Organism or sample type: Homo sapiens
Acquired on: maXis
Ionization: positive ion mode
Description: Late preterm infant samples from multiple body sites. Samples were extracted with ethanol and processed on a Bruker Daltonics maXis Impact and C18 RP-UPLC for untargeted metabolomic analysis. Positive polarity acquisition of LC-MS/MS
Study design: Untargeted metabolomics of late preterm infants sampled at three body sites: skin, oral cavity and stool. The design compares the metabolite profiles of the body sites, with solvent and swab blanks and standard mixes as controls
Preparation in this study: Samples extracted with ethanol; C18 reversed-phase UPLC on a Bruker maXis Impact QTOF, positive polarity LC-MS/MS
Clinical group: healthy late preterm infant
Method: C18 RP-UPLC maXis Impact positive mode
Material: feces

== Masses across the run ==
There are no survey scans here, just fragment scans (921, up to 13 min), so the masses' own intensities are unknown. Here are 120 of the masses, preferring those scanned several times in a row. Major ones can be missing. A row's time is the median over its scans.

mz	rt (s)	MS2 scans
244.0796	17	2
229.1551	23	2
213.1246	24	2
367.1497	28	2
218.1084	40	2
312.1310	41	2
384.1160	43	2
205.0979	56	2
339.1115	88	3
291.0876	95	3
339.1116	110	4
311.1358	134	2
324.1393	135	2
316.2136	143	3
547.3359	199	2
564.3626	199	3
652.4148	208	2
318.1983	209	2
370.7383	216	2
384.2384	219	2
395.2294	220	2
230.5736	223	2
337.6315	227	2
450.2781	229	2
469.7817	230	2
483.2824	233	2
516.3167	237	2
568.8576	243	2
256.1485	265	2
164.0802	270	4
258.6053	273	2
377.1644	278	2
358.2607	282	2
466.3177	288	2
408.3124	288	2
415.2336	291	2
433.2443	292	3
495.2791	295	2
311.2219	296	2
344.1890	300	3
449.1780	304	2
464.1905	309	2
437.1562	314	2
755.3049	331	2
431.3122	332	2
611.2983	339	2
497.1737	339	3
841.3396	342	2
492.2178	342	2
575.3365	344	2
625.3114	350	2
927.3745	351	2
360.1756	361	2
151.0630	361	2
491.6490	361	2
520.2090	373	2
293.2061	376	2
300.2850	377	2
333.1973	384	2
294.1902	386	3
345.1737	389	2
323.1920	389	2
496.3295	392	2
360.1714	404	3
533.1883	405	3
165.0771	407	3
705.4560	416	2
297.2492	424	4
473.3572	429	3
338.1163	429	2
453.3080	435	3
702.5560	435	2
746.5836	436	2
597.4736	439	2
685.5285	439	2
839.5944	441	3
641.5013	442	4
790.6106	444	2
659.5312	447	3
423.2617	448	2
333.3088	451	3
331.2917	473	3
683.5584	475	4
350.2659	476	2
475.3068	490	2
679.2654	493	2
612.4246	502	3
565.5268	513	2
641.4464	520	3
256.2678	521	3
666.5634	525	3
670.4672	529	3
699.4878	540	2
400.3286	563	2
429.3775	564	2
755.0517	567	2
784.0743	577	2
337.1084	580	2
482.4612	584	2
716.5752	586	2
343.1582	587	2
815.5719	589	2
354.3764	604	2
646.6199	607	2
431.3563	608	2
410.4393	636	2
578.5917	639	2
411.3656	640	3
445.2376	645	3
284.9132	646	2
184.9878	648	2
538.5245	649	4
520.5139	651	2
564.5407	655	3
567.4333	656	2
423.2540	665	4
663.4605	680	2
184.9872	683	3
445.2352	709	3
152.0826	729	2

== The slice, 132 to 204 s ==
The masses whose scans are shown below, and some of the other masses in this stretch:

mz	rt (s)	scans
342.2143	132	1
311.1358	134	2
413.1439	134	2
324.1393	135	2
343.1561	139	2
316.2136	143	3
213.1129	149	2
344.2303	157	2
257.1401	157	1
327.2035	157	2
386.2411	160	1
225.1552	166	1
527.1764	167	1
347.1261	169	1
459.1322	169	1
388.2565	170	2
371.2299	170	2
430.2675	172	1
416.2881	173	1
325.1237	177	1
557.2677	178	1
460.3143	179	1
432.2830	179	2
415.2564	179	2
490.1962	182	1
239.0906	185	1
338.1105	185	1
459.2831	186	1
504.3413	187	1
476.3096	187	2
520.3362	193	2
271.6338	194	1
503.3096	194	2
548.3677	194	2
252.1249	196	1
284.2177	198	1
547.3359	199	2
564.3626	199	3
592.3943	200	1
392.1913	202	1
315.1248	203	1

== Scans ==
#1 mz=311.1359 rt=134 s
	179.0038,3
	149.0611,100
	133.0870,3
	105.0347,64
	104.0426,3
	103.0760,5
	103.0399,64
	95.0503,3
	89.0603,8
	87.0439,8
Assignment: Tentative formulas, best first: C12H23O9+, score 0.54. The first would be C12H22O9 as [M+H]+. Assuming C12H23O9+: peaks explained: 149.0611 C9H9O2+, 105.0347 C7H5O+, 103.0760 C5H11O2+, 103.0399 C4H7O3+, 89.0603 C4H9O2+, 87.0439 C4H7O2+.

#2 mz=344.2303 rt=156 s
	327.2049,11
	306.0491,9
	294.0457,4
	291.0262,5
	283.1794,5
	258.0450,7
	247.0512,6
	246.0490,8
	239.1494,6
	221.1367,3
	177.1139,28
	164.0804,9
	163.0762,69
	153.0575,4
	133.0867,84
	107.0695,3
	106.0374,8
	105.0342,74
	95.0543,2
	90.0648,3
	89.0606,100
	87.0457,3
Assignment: [M+NH4]+ of C14H30O8, probably heptaethylene glycol, OCCOCCOCCOCCOCCOCCOCCO. Likely class: Organooxygen compounds.
Peak assignments: 327.2049: C14H31O8+ (loss of NH3); 283.1794: C12H27O7+ (piece *OCCOCCOCCOCCOCCOCCO); 239.1494: C10H23O6+ (piece *OCCOCCOCCOCCOCCO); 177.1139: C8H17O4+ (piece *CCOCCOCCOCCO); 163.0762: C10H11O2+; 133.0867: C6H13O3+ (piece *CCOCCOCCO); 105.0342: C7H5O+; 89.0606: C4H9O2+ (piece *CCOCCO)
Candidates for C14H30O8 [M+NH4]+, with the chance of each: heptaethylene glycol, OCCOCCOCCOCCOCCOCCOCCO (0.87); none of these (0.13)

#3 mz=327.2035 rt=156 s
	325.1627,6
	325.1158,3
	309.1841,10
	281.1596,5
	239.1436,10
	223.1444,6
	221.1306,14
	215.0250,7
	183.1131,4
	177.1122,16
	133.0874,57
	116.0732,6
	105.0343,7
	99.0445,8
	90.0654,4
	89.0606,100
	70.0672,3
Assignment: Appears at about the same time as scan 2, and the two masses fit one molecule, C14H30O8, as [M+NH4]+ there and [M+H]+ here. Best structure, with high confidence: heptaethylene glycol, OCCOCCOCCOCCOCCOCCOCCO (C14H30O8, [M+H]+). Likely class: Organooxygen compounds.
Peak assignments: 281.1596: C12H25O7+ (loss of C2H6O); 177.1122: C8H17O4+ (piece *CCOCCOCCOCCO); 133.0874: C6H13O3+ (piece *CCOCCOCCO); 105.0343: C7H5O+; 99.0445: C5H7O2+; 89.0606: C4H9O2+ (piece *CCOCCO)
Candidates for C14H30O8 [M+H]+, with the chance of each: heptaethylene glycol, OCCOCCOCCOCCOCCOCCOCCO (0.95); none of these (0.05)

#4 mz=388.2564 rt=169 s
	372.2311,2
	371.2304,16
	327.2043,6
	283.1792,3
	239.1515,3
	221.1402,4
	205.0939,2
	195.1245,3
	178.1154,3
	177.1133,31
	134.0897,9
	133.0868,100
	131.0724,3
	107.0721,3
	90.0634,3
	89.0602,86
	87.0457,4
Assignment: [M+NH4]+ of C16H34O9, probably Octaethylene glycol, OCCOCCOCCOCCOCCOCCOCCOCCO. Likely class: Organooxygen compounds.
Peak assignments: 371.2304: C16H35O9+ (loss of NH3); 327.2043: C14H31O8+ (piece *OCCOCCOCCOCCOCCOCCOCCO); 177.1133: C8H17O4+ (piece *CCOCCOCCOCCO); 133.0868: C6H13O3+ (piece *CCOCCOCCO); 89.0602: C4H9O2+ (piece *CCOCCO); 87.0457: C4H7O2+
Candidates for C16H34O9 [M+NH4]+, with the chance of each: Octaethylene glycol, OCCOCCOCCOCCOCCOCCOCCOCCO (0.89); none of these (0.11)

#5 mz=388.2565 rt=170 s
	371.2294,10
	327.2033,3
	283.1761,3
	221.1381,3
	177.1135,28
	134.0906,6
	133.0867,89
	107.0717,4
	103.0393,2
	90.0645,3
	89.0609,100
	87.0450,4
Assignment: [M+NH4]+ of C16H34O9, probably Octaethylene glycol, OCCOCCOCCOCCOCCOCCOCCOCCO. Likely class: Organooxygen compounds.
Peak assignments: 371.2294: C16H35O9+ (loss of NH3); 177.1135: C8H17O4+ (piece *CCOCCOCCOCCO); 133.0867: C6H13O3+ (piece *CCOCCOCCO); 107.0717: C4H11O3+ (piece *OCCOCCO); 89.0609: C4H9O2+ (piece *CCOCCO)
Candidates for C16H34O9 [M+NH4]+, with the chance of each: Octaethylene glycol, OCCOCCOCCOCCOCCOCCOCCOCCO (0.89); none of these (0.11)

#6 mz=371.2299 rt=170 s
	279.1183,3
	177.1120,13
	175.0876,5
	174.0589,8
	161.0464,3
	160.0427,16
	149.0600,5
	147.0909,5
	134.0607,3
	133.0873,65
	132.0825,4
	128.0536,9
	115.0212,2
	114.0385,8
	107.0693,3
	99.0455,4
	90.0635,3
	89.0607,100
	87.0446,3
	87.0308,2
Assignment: Comes out with scan 4, and together they fit one molecule, C16H34O9, as [M+NH4]+ there and [M+H]+ here. [M+H]+ of C16H34O9, probably Octaethylene glycol, OCCOCCOCCOCCOCCOCCOCCOCCO. Likely class: Organooxygen compounds.
Peak assignments: 177.1120: C8H17O4+ (piece *CCOCCOCCOCCO); 149.0600: C9H9O2+; 133.0873: C6H13O3+ (piece *CCOCCOCCO); 99.0455: C5H7O2+; 89.0607: C4H9O2+ (piece *CCOCCO)
Candidates for C16H34O9 [M+H]+, with the chance of each: Octaethylene glycol, OCCOCCOCCOCCOCCOCCOCCOCCO (0.89); none of these (0.11)

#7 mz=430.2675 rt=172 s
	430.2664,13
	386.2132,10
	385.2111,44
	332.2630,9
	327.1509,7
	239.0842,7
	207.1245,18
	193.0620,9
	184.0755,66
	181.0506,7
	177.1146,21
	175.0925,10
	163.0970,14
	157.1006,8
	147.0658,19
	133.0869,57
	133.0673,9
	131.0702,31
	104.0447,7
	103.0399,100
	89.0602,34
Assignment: Losses from the precursor: C2H7N to 385.2111. Small ions: 89.0602 C4H9O2+. Often a marker: 89.0602 (polyethylene glycol unit); isomers are possible.

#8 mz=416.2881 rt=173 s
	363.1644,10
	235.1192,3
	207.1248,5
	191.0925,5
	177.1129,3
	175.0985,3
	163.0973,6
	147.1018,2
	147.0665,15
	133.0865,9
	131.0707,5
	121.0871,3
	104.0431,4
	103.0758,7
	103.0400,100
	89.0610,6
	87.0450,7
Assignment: C18H42NO9+; most likely C18H38O9 as [M+NH4]+. No structure assigned. Likely class: Organooxygen compounds. This scan alone may not settle the call.
Peak assignments: 207.1248: C9H19O5+; 191.0925: C8H15O5+; 163.0973: C7H15O4+; 147.0665: C6H11O4+; 133.0865: C6H13O3+; 131.0707: C6H11O3+; 103.0758: C5H11O2+; 103.0400: C4H7O3+; 89.0610: C4H9O2+; 87.0450: C4H7O2+
Candidates for C18H38O9 [M+NH4]+, with the chance of each: 3,6,9,12,15,18,21,24-octaoxahexacosan-1-ol, CCOCCOCCOCCOCCOCCOCCOCCOCCO (0.30); none of these (0.70)

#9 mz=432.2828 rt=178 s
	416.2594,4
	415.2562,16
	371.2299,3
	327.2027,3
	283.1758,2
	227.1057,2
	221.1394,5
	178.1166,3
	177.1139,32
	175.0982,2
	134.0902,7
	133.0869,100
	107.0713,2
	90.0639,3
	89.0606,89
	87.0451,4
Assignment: [M+NH4]+ of C18H38O10, probably Nonaethylene glycol, OCCOCCOCCOCCOCCOCCOCCOCCOCCO. Likely class: Organooxygen compounds.
Peak assignments: 415.2562: C18H39O10+ (loss of NH3); 221.1394: C10H21O5+ (piece *CCOCCOCCOCCOCCO); 177.1139: C8H17O4+ (piece *CCOCCOCCOCCO); 133.0869: C6H13O3+ (piece *CCOCCOCCO); 89.0606: C4H9O2+ (piece *CCOCCO); 87.0451: C4H7O2+
Candidates for C18H38O10 [M+NH4]+, with the chance of each: Nonaethylene glycol, OCCOCCOCCOCCOCCOCCOCCOCCOCCO (0.88); none of these (0.12)

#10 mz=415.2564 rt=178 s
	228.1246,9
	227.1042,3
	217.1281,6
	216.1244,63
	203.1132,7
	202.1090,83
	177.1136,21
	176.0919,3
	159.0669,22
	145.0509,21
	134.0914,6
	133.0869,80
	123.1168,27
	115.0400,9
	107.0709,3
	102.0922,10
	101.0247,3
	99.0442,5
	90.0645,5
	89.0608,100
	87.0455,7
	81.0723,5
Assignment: Elutes with scan 9, and the two masses fit one molecule, C18H38O10, as [M+NH4]+ there and [M+H]+ here. [M+H]+ of C18H38O10, probably Nonaethylene glycol, OCCOCCOCCOCCOCCOCCOCCOCCOCCO. Likely class: Organooxygen compounds.
Peak assignments: 177.1136: C8H17O4+ (piece *CCOCCOCCOCCO); 159.0669: C7H11O4+; 145.0509: C6H9O4+; 133.0869: C6H13O3+ (piece *CCOCCOCCO); 123.1168: C9H15+; 115.0400: C5H7O3+; 99.0442: C5H7O2+; 89.0608: C4H9O2+ (piece *CCOCCO); 87.0455: C4H7O2+; 81.0723: C6H9+
Candidates for C18H38O10 [M+H]+, with the chance of each: Nonaethylene glycol, OCCOCCOCCOCCOCCOCCOCCOCCOCCO (0.85); none of these (0.15)

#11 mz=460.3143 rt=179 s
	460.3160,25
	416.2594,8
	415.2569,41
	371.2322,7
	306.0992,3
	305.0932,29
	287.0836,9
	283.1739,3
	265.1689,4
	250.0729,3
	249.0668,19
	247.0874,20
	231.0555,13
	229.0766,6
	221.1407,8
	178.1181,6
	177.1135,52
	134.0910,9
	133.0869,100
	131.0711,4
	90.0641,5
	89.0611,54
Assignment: Best ion formula, uncertain: C20H46NO10+. Likely class: Organooxygen compounds.
Peak assignments: 460.3160: C20H46NO10+ precursor; 415.2569: C18H39O10+ (loss of C2H7N); 371.2322: C16H35O9+ (loss of C4H11NO); 221.1407: C10H21O5+; 177.1135: C8H17O4+; 133.0869: C6H13O3+; 131.0711: C6H11O3+; 89.0611: C4H9O2+
Candidates for C20H42O10 [M+NH4]+, with the chance of each: PEG-10EO, CCOCCOCCOCCOCCOCCOCCOCCOCCOCCO (0.18); CCC(O)COCCOCCOCCOCCOCCOCCOCCOCCO (0.05); none of these (0.77)

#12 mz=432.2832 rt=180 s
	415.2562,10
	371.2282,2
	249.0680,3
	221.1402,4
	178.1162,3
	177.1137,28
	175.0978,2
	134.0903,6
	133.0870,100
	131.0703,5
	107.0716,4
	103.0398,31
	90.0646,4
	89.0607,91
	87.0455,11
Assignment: [M+NH4]+ of C18H38O10, probably Nonaethylene glycol, OCCOCCOCCOCCOCCOCCOCCOCCOCCO. Likely class: Organooxygen compounds.
Peak assignments: 415.2562: C18H39O10+ (loss of NH3); 177.1137: C8H17O4+ (piece *CCOCCOCCOCCO); 133.0870: C6H13O3+ (piece *CCOCCOCCO); 131.0703: C6H11O3+; 103.0398: C4H7O3+; 89.0607: C4H9O2+ (piece *CCOCCO); 87.0455: C4H7O2+
Candidates for C18H38O10 [M+NH4]+, with the chance of each: Nonaethylene glycol, OCCOCCOCCOCCOCCOCCOCCOCCOCCO (0.86); none of these (0.14)

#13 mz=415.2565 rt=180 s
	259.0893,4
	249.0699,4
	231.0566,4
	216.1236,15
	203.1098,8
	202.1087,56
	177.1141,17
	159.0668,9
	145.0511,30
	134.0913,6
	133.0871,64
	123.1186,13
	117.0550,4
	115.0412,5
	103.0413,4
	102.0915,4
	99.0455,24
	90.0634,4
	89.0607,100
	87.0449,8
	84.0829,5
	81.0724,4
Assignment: Comes out with scan 9, and together they fit one molecule, C18H38O10, as [M+NH4]+ there and [M+H]+ here. [M+H]+ of C18H38O10, probably Nonaethylene glycol, OCCOCCOCCOCCOCCOCCOCCOCCOCCO. Likely class: Organooxygen compounds.
Peak assignments: 177.1141: C8H17O4+ (piece *CCOCCOCCOCCO); 159.0668: C7H11O4+; 145.0511: C6H9O4+; 133.0871: C6H13O3+ (piece *CCOCCOCCO); 123.1186: C9H15+; 117.0550: C5H9O3+; 115.0412: C5H7O3+; 103.0413: C4H7O3+; 99.0455: C5H7O2+; 89.0607: C4H9O2+ (piece *CCOCCO); 87.0449: C4H7O2+
Candidates for C18H38O10 [M+H]+, with the chance of each: Nonaethylene glycol, OCCOCCOCCOCCOCCOCCOCCOCCOCCO (0.77); none of these (0.23)

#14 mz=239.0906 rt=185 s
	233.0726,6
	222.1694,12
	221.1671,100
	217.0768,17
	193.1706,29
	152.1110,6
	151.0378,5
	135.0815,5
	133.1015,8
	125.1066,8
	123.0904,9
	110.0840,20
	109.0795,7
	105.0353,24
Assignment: The ion is C10H16NaO5+. Another ion of the same compound would help confirm this. Much of the strong signal is not assigned to this ion.

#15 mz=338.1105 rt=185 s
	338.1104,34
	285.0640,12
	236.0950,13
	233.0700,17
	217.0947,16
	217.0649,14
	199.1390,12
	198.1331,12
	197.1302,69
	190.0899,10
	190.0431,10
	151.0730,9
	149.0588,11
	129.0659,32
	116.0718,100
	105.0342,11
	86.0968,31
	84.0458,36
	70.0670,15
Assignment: Small ions: 116.0718 C5H10NO2+, 86.0968 C5H12N+, 84.0458 C4H6NO+, 70.0670 C4H8N+. Often a marker: 86.0968 (leucine or isoleucine immonium), 84.0458 (glutamate or glutamine fragment), 70.0670 (proline immonium); isomers are possible.

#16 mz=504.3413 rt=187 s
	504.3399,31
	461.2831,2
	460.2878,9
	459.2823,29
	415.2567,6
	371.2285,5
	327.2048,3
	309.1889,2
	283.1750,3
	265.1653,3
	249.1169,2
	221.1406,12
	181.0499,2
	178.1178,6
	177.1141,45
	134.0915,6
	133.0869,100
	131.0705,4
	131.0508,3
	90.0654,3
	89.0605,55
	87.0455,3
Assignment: Best ion formula, uncertain: C22H50NO11+.
Peak assignments: 504.3399: C22H50NO11+ precursor; 459.2823: C20H43O11+ (loss of C2H7N); 415.2567: C18H39O10+ (loss of C4H11NO); 371.2285: C16H35O9+ (loss of C6H15NO2); 221.1406: C10H21O5+; 177.1141: C8H17O4+; 133.0869: C6H13O3+; 89.0605: C4H9O2+

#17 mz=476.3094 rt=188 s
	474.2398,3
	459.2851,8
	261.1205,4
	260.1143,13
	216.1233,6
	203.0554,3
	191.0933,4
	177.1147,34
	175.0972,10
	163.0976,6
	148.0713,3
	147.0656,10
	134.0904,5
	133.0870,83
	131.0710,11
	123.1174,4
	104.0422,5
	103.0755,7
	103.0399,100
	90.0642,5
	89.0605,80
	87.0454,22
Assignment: [M+NH4]+ of C20H42O11, probably decaethylene glycol, OCCOCCOCCOCCOCCOCCOCCOCCOCCOCCO. Likely class: Organooxygen compounds.
Peak assignments: 459.2851: C20H43O11+ (loss of NH3); 260.1143: C11H18NO6+; 216.1233: C10H18NO4+; 177.1147: C8H17O4+ (piece *CCOCCOCCOCCO); 175.0972: C8H15O4+; 163.0976: C7H15O4+ (piece *COCCOCCOCCO); 147.0656: C6H11O4+; 133.0870: C6H13O3+ (piece *CCOCCOCCO); 131.0710: C6H11O3+; 103.0755: C5H11O2+; 103.0399: C4H7O3+; 89.0605: C4H9O2+ (piece *CCOCCO); 87.0454: C4H7O2+
Candidates for C20H42O11 [M+NH4]+, with the chance of each: decaethylene glycol, OCCOCCOCCOCCOCCOCCOCCOCCOCCOCCO (0.84); none of these (0.16)

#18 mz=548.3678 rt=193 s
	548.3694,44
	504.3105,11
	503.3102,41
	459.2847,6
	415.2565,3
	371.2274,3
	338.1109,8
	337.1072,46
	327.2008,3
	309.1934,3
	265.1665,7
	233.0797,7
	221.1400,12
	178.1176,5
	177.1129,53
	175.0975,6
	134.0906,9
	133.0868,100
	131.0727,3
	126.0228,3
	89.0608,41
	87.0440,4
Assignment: C24H54NO12+; most likely C24H50O12 as [M+NH4]+. No structure assigned. Likely class: Organooxygen compounds.
Peak assignments: 548.3694: C24H54NO12+ precursor; 504.3105: C21H46NO12+ (loss of C3H8); 503.3102: C22H47O12+ (loss of C2H7N); 459.2847: C20H43O11+ (loss of C4H11NO); 265.1665: C12H25O6+; 221.1400: C10H21O5+; 177.1129: C8H17O4+; 175.0975: C8H15O4+; 133.0868: C6H13O3+; 89.0608: C4H9O2+; 87.0440: C4H7O2+
Candidates for C24H50O12 [M+NH4]+, with the chance of each: CCOCCOCCOCCOCCOCCOCCOCCOCCOCCOCCOCCO (in silico) (0.17); none of these (0.83)

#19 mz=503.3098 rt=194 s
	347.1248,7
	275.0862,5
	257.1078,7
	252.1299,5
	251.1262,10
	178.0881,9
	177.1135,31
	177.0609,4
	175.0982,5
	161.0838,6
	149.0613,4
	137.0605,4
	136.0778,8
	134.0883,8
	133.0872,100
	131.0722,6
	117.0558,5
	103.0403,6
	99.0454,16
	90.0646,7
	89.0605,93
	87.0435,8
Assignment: The ion is C22H47O12+. Likely class: Organooxygen compounds. This scan alone may not settle the call.
Peak assignments: 347.1248: C11H23O12+ (loss of C11H24); 177.1135: C8H17O4+; 175.0982: C8H15O4+; 161.0838: C7H13O4+; 149.0613: C9H9O2+; 137.0605: C8H9O2+; 133.0872: C6H13O3+; 131.0722: C6H11O3+; 117.0558: C5H9O3+; 103.0403: C4H7O3+; 99.0454: C5H7O2+; 89.0605: C4H9O2+; 87.0435: C4H7O2+

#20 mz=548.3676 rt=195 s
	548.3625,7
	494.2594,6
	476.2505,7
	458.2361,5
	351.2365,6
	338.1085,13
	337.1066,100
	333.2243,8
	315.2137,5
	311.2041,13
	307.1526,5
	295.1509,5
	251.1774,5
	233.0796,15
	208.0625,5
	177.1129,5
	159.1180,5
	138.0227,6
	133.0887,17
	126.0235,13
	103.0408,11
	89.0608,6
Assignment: Best ion formula, uncertain: C24H54NO12+. This scan alone may not settle the call. Much of the strong signal is not assigned to this ion.

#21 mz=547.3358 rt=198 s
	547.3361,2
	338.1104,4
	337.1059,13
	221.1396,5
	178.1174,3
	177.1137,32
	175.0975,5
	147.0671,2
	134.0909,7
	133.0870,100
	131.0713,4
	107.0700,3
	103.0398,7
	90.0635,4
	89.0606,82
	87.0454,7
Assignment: [M+H]+ of C24H50O13, probably dodecaethylene glycol, OCCOCCOCCOCCOCCOCCOCCOCCOCCOCCOCCOCCO. Likely class: Organooxygen compounds.
Peak assignments: 547.3361: C24H51O13+ precursor; 221.1396: C10H21O5+ (piece *CCOCCOCCOCCOCCO); 177.1137: C8H17O4+ (piece *CCOCCOCCOCCO); 175.0975: C8H15O4+; 133.0870: C6H13O3+ (piece *CCOCCOCCO); 131.0713: C6H11O3+; 103.0398: C4H7O3+; 89.0606: C4H9O2+ (piece *CCOCCO); 87.0454: C4H7O2+
Candidates for C24H50O13 [M+H]+, with the chance of each: dodecaethylene glycol, OCCOCCOCCOCCOCCOCCOCCOCCOCCOCCOCCOCCO (0.77); none of these (0.23)

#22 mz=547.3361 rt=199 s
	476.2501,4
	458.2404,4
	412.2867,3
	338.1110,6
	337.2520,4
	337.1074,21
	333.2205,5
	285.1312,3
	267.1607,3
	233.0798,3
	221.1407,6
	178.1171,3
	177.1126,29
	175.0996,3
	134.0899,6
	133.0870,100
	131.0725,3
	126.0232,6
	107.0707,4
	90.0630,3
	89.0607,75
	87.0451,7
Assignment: [M+H]+ of C24H50O13, probably dodecaethylene glycol, OCCOCCOCCOCCOCCOCCOCCOCCOCCOCCOCCOCCO. Likely class: Organooxygen compounds.
Peak assignments: 221.1407: C10H21O5+ (piece *CCOCCOCCOCCOCCO); 177.1126: C8H17O4+ (piece *CCOCCOCCOCCO); 133.0870: C6H13O3+ (piece *CCOCCOCCO); 107.0707: C4H11O3+ (piece *OCCOCCO); 89.0607: C4H9O2+ (piece *CCOCCO); 87.0451: C4H7O2+
Candidates for C24H50O13 [M+H]+, with the chance of each: dodecaethylene glycol, OCCOCCOCCOCCOCCOCCOCCOCCOCCOCCOCCOCCO (0.76); none of these (0.24)

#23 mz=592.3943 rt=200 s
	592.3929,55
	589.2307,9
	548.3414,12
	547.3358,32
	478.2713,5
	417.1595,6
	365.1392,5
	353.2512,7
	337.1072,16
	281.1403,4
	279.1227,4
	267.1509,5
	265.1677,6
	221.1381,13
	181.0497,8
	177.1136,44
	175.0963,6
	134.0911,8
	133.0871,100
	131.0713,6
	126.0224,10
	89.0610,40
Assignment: [M+NH4]+ of C26H54O13; a weak lead is OCCOCCOCCOCCOCCOCCCCOCCOCCOCCOCCOCCOCCO or something close to it. Likely class: Organooxygen compounds.
Peak assignments: 592.3929: C26H58NO13+ precursor; 547.3358: C24H51O13+ (loss of C2H7N); 281.1403: C15H21O5+; 279.1227: C15H19O5+; 265.1677: C12H25O6+; 221.1381: C10H21O5+; 181.0497: C9H9O4+; 177.1136: C8H17O4+; 175.0963: C8H15O4+; 133.0871: C6H13O3+; 131.0713: C6H11O3+; 89.0610: C4H9O2+

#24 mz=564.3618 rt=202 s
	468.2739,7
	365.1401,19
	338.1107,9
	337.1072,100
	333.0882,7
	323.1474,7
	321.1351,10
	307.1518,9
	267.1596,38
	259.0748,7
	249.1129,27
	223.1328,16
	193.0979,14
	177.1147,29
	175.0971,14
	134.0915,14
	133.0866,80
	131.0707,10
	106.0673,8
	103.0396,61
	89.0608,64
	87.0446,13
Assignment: Comes out with scan 21, and together they fit one molecule, C24H50O13, as [M+H]+ there and [M+NH4]+ here. [M+NH4]+ of C24H50O13, probably dodecaethylene glycol, OCCOCCOCCOCCOCCOCCOCCOCCOCCOCCOCCOCCO. Likely class: Organooxygen compounds.
Peak assignments: 267.1596: C15H23O4+; 249.1129: C14H17O4+; 223.1328: C13H19O3+; 177.1147: C8H17O4+ (piece *CCOCCOCCOCCO); 175.0971: C8H15O4+; 133.0866: C6H13O3+ (piece *CCOCCOCCO); 131.0707: C6H11O3+; 103.0396: C4H7O3+; 89.0608: C4H9O2+ (piece *CCOCCO); 87.0446: C4H7O2+
Candidates for C24H50O13 [M+NH4]+, with the chance of each: dodecaethylene glycol, OCCOCCOCCOCCOCCOCCOCCOCCOCCOCCOCCOCCO (0.78); none of these (0.22)

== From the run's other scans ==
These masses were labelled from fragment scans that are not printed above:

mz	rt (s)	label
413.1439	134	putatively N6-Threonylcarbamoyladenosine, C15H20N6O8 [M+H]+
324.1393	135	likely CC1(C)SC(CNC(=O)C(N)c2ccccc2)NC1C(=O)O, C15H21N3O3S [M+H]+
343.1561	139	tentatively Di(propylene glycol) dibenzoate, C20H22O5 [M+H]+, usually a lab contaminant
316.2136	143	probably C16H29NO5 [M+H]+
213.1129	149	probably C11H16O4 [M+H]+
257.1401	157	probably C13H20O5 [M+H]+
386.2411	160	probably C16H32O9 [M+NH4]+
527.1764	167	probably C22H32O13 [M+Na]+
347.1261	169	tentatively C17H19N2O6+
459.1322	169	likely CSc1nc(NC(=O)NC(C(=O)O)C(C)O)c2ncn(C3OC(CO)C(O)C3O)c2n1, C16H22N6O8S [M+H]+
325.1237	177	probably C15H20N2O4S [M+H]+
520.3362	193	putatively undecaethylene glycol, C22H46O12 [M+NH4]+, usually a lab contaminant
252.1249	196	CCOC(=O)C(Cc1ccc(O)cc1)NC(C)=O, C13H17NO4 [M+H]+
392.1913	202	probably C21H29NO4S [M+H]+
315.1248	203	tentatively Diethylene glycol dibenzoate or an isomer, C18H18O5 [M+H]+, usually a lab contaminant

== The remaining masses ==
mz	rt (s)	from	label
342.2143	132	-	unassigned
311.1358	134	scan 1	unassigned
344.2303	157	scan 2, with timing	probably [M+NH4]+ of the molecule that gives 327.2035 (heptaethylene glycol), usually a lab contaminant
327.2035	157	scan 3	heptaethylene glycol, C14H30O8 [M+H]+, usually a lab contaminant
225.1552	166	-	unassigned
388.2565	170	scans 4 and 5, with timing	probably [M+NH4]+ of the molecule that gives 371.2299 (likely Octaethylene glycol), usually a lab contaminant
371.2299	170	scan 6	likely Octaethylene glycol, C16H34O9 [M+H]+, usually a lab contaminant
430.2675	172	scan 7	unassigned
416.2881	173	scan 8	probably C18H38O9 [M+NH4]+, in a PEG-type series, so probably a contaminant
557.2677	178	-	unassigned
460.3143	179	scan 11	tentatively C20H46NO10+, in a PEG-type series, so probably a contaminant
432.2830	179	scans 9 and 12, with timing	probably [M+NH4]+ of the molecule that gives 415.2564 (likely Nonaethylene glycol), usually a lab contaminant
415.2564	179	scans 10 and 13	likely Nonaethylene glycol, C18H38O10 [M+H]+, usually a lab contaminant
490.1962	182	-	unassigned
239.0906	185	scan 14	probably C10H16NaO5+ (the spectrum may be mixed)
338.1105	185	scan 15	unassigned
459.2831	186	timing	probably [M+H]+ of the molecule that gives 476.3096 (likely decaethylene glycol), usually a lab contaminant
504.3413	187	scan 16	tentatively C22H50NO11+, in a PEG-type series, so probably a contaminant
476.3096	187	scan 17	likely decaethylene glycol, C20H42O11 [M+NH4]+, usually a lab contaminant
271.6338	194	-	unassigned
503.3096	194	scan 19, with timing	probably [M+H]+ of the molecule that gives 520.3362 (putatively undecaethylene glycol), usually a lab contaminant
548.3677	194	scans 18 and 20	probably C24H50O12 [M+NH4]+, in a PEG-type series, so probably a contaminant
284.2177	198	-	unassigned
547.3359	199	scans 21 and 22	likely dodecaethylene glycol, C24H50O13 [M+H]+, usually a lab contaminant
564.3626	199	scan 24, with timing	probably [M+NH4]+ of the molecule that gives 547.3359 (likely dodecaethylene glycol), usually a lab contaminant
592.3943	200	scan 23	tentatively OCCOCCOCCOCCOCCOCCCCOCCOCCOCCOCCOCCOCCO or an isomer, C26H54O13 [M+NH4]+, usually a lab contaminant

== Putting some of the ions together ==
- At 157 s, 2 masses probably come from one molecule, heptaethylene glycol (C14H30O8), usually a lab contaminant: 327.2035 [M+H]+ and 344.2303 [M+NH4]+.
- At 170 s, 2 masses probably come from one molecule, likely Octaethylene glycol (C16H34O9), usually a lab contaminant: 371.2299 [M+H]+ and 388.2565 [M+NH4]+.
- At 179 s, 2 masses probably come from one molecule, likely Nonaethylene glycol (C18H38O10), usually a lab contaminant: 415.2564 [M+H]+ and 432.2830 [M+NH4]+.
- At 187 s, 2 masses probably come from one molecule, likely decaethylene glycol (C20H42O11), usually a lab contaminant: 476.3096 [M+NH4]+ and 459.2831 [M+H]+.
- At 193 s, 2 masses probably come from one molecule, putatively undecaethylene glycol (C22H46O12), usually a lab contaminant: 520.3362 [M+NH4]+ and 503.3096 [M+H]+.
- At 199 s, 2 masses probably come from one molecule, likely dodecaethylene glycol (C24H50O13), usually a lab contaminant: 547.3359 [M+H]+ and 564.3626 [M+NH4]+.